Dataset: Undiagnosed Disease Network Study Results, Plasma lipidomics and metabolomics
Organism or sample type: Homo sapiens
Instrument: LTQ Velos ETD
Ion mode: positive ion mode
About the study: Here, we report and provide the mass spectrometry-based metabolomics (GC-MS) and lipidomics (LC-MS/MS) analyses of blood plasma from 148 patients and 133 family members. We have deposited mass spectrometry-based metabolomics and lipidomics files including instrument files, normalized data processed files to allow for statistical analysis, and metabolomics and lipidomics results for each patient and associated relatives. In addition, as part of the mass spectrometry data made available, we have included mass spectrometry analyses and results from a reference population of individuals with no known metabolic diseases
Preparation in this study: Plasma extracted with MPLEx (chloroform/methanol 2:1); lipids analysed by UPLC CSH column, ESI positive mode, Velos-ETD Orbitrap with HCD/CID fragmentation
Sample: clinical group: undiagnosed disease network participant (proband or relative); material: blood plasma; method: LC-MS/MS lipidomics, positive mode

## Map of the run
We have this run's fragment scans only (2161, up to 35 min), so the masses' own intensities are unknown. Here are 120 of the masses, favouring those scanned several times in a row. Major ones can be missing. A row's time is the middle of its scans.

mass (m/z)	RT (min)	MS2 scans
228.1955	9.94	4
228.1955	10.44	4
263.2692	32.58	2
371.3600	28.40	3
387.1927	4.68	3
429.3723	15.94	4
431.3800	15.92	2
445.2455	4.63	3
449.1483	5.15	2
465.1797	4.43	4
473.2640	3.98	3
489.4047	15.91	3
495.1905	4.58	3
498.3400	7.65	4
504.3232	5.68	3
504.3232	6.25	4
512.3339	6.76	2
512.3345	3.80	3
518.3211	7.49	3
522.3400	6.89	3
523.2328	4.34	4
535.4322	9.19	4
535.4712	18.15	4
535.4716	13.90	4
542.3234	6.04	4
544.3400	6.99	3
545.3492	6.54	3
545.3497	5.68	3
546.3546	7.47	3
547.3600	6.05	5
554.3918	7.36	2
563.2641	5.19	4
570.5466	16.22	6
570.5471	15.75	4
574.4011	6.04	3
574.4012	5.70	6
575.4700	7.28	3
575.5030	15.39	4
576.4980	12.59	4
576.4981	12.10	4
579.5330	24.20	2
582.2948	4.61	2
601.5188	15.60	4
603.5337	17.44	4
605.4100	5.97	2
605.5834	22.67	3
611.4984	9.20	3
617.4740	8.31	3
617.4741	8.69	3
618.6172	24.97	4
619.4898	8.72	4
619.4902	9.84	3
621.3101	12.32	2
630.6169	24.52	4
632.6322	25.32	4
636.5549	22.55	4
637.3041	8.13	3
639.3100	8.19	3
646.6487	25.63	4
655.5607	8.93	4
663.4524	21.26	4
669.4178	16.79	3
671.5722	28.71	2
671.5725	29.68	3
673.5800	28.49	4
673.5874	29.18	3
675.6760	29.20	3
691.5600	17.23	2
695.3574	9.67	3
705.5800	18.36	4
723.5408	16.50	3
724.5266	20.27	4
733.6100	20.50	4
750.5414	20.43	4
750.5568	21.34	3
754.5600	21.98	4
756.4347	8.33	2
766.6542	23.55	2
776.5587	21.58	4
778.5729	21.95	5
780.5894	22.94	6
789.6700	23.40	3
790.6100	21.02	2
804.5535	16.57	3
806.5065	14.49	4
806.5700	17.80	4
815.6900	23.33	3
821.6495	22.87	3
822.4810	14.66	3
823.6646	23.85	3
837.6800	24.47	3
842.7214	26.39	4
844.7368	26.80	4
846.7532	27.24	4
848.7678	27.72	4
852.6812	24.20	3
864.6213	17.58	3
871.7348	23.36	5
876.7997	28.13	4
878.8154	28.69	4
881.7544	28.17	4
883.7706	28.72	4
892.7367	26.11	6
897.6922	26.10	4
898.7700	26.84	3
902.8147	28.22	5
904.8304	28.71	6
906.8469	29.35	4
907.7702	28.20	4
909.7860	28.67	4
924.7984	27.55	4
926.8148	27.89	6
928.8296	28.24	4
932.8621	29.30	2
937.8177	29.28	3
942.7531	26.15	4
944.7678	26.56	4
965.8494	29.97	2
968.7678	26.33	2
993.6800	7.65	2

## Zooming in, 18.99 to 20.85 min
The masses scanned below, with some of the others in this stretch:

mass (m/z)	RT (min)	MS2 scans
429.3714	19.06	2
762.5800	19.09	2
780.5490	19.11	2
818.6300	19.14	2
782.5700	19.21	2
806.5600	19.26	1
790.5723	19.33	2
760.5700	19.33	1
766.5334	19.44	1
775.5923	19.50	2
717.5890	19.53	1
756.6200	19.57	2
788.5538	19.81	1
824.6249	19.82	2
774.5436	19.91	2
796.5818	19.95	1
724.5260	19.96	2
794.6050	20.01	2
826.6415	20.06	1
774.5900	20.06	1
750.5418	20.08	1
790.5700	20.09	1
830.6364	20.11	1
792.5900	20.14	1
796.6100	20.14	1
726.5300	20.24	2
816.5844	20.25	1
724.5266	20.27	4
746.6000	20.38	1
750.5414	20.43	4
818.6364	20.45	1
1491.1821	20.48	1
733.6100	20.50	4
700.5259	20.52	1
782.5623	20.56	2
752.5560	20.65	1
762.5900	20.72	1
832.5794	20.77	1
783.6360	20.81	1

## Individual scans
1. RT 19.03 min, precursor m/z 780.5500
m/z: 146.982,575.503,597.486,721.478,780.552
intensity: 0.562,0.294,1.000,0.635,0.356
Likely formula C42H80NO8P ([M+Na]+, ion C42H80NNaO8P+). (p = 0.82).
Peaks: 780.552 = precursor; 721.478 = C39H71NaO8P+ loss of C3H9N; 146.982 = C2H5NaO4P+

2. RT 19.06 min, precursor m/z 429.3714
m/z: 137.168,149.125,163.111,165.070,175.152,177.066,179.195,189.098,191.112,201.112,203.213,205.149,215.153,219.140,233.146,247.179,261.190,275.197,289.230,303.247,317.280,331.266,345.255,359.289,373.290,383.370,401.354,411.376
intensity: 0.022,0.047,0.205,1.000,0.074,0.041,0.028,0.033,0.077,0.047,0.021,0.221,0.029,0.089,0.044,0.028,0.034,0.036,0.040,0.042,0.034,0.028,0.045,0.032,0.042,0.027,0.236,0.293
Tentative composition C29H49O2+.

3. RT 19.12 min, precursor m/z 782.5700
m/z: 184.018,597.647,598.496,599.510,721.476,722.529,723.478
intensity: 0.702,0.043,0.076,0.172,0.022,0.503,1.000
Tentative composition C44H81NO8P+. A better scan would help confirm this.

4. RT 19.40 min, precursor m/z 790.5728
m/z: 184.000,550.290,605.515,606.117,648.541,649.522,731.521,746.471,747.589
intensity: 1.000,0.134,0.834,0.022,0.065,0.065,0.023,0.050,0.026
Tentative composition C46H81NO7P+. A better scan would help confirm this. (p = 0.72).
Peaks: 550.290 = C29H45NO7P+; 184.000 = C3H7NO6P+

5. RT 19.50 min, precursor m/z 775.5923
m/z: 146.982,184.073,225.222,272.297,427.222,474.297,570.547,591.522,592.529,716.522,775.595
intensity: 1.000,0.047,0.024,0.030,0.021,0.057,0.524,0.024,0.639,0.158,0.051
Tentative composition C42H84N2O8P+. A better scan would help confirm this. (p = 0.76).
Peaks: 775.595 = precursor; 716.522 = C39H75NO8P+ loss of C3H9N; 592.529 = C37H70NO4+ loss of C5H14NO4P; 570.547 = C35H72NO4+; 474.297 = C24H45NO6P+; 184.073 = C5H15NO4P+

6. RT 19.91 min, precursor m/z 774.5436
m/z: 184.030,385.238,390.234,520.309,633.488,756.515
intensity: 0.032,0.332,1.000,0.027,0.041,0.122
Tentative composition C45H77NO7P+. A better scan would help confirm this. (p = 0.78).
Peaks: 385.238 = C24H33O4+

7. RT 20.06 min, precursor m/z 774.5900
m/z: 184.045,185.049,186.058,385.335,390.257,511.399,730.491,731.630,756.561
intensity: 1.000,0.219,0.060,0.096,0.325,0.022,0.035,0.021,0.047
Tentative composition C46H80NO8+.
Peaks: 184.045 = C4H10NO7+

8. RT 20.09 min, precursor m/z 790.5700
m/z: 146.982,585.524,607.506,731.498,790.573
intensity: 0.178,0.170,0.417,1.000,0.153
Likely formula C44H82NO7P ([M+Na]+, ion C44H82NNaO7P+). (p = 0.77). Likely class: Glycerophospholipids.
Peaks: 790.573 = precursor; 731.498 = C41H73NaO7P+ loss of C3H9N; 146.982 = C2H5NaO4P+

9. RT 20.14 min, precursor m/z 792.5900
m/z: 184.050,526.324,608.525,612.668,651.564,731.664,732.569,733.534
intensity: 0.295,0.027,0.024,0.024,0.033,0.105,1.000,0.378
A weak lead: PC 38:4, C46H84NO8P, [M+H-H2O]+. (p = 0.52).
Peaks: 732.569 = C44H79NO5P+ loss of C2H4O2

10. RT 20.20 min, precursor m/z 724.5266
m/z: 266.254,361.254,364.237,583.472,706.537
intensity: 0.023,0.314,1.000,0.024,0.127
Tentative composition C41H75NO7P+. A better scan would help confirm this. (p = 0.82).
Peaks: 361.254 = C26H33O+

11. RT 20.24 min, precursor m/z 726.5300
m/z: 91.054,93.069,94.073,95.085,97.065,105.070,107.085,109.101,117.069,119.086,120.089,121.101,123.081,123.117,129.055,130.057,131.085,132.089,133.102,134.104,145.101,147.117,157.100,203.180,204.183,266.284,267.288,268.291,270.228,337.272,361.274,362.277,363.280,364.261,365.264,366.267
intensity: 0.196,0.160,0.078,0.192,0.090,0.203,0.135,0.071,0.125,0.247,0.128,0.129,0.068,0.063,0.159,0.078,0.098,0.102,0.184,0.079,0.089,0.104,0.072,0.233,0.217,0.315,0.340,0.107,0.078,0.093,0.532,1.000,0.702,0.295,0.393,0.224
Low-mass fragments fit 147.117 C11H15+, 145.101 C11H13+, 133.102 C10H13+, 131.085 C10H11+, 129.055 C6H9O3+, 123.117 C9H15+, 121.101 C9H13+, 119.086 C9H11+, 117.069 C9H9+, 109.101 C8H13+, 107.085 C8H11+, 105.070 C8H9+, 97.065 C6H9O+, 95.085 C7H11+, 93.069 C7H9+, 91.054 C7H7+. Commonly read as 91.054 (benzyl or tropylium), though other structures fit. Formula: undetermined. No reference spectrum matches.

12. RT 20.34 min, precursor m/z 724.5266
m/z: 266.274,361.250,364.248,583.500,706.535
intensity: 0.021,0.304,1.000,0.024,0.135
Likely formula C41H74NO7P ([M+H]+, ion C41H75NO7P+). (p = 0.79). Likely class: Glycerophospholipids. A better scan would help confirm this.
Peaks: 364.248 = C21H34NO4+; 361.250 = C19H38O4P+

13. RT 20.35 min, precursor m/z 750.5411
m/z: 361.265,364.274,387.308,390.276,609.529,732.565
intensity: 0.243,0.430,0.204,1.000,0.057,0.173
Likely the lipid PE O-38:6 (C43H76NO7P, [M+H]+). (p = 0.74).
Peaks: 390.276 = C20H41NO4P+

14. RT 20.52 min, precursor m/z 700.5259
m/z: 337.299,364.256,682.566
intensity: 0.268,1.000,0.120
Tentative composition C39H75NO7P+. A better scan would help confirm this. Much of the strong signal is not assigned to this ion.

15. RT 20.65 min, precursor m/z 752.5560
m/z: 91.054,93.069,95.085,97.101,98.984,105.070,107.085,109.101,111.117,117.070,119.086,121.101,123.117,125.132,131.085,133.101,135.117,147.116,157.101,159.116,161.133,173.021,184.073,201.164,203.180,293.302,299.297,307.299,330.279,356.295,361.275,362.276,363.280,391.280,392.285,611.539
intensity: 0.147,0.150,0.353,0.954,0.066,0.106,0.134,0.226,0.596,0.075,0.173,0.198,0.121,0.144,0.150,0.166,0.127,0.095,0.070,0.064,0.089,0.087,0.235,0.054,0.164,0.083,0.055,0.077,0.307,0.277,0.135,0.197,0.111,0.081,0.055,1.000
Ion formula C43H79NO7P+; adduct and structure open. (p = 0.99). Likely class: Glycerophospholipids.
Peaks: 611.539 = C41H71O3+ loss of C2H8NO4P; 361.275 = C23H37O3+; 356.295 = C24H38NO+; 330.279 = C22H36NO+; 307.299 = C21H39O+; 203.180 = C15H23+; 201.164 = C15H21+; 184.073 = C5H15NO4P+; 173.021 = C3H10O6P+; 161.133 = C12H17+; 159.116 = C12H15+; 157.101 = C12H13+; 147.116 = C11H15+; 135.117 = C10H15+; 133.101 = C10H13+; 131.085 = C10H11+; 125.132 = C9H17+; 123.117 = C9H15+; 121.101 = C9H13+; 119.086 = C9H11+; 117.070 = C9H9+; 111.117 = C8H15+; 109.101 = C8H13+; 107.085 = C8H11+; 105.070 = C8H9+; 98.984 = H4O4P+; 97.101 = C7H13+; 95.085 = C7H11+; 93.069 = C7H9+; 91.054 = C7H7+

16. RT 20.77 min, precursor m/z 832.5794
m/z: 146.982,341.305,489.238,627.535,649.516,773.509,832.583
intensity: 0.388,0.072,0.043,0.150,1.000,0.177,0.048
A weak lead: PC 38:4, C46H84NO8P, [M+Na]+. (p = 0.50).
Peaks: 832.583 = precursor; 773.509 = C43H75NaO8P+ loss of C3H9N; 627.535 = C41H71O4+; 489.238 = C25H39NaO6P+; 341.305 = C21H41O3+; 146.982 = C2H5NaO4P+

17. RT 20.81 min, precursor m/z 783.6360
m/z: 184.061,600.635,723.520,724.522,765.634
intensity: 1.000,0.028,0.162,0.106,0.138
Likely the lipid SM 40:3;O2 (C45H87N2O6P, [M+H]+). (p = 0.81)

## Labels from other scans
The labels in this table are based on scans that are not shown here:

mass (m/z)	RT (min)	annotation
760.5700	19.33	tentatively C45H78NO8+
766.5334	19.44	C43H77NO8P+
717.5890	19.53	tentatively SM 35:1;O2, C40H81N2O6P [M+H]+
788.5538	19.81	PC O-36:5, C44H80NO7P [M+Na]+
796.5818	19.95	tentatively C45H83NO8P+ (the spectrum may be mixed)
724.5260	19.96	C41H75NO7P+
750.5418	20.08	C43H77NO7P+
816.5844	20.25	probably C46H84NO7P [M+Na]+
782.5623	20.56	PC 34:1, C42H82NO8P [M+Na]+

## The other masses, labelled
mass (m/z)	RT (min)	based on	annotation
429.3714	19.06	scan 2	tentatively C29H49O2+
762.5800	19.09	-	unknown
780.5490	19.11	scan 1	probably C42H80NO8P [M+Na]+
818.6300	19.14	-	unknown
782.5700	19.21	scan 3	tentatively C44H81NO8P+
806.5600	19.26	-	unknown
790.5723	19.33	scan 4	tentatively C46H81NO7P+
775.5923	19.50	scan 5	tentatively C42H84N2O8P+
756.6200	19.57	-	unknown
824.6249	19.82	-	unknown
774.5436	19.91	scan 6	tentatively C45H77NO7P+
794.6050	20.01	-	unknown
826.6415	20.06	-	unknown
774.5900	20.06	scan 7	tentatively C46H80NO8+
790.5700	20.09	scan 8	probably C44H82NO7P [M+Na]+
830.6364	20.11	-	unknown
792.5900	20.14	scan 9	tentatively PC 38:4, C46H84NO8P [M+H-H2O]+
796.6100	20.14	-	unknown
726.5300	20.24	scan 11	unknown
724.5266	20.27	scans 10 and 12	probably C41H74NO7P [M+H]+
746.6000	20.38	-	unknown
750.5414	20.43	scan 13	likely PE O-38:6, C43H76NO7P [M+H]+
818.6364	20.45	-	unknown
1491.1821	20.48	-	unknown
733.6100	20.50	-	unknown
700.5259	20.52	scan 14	tentatively C39H75NO7P+ (the spectrum may be mixed)
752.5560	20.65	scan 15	C43H79NO7P+
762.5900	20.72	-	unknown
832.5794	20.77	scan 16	tentatively PC 38:4, C46H84NO8P [M+Na]+
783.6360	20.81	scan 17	likely SM 40:3;O2, C45H87N2O6P [M+H]+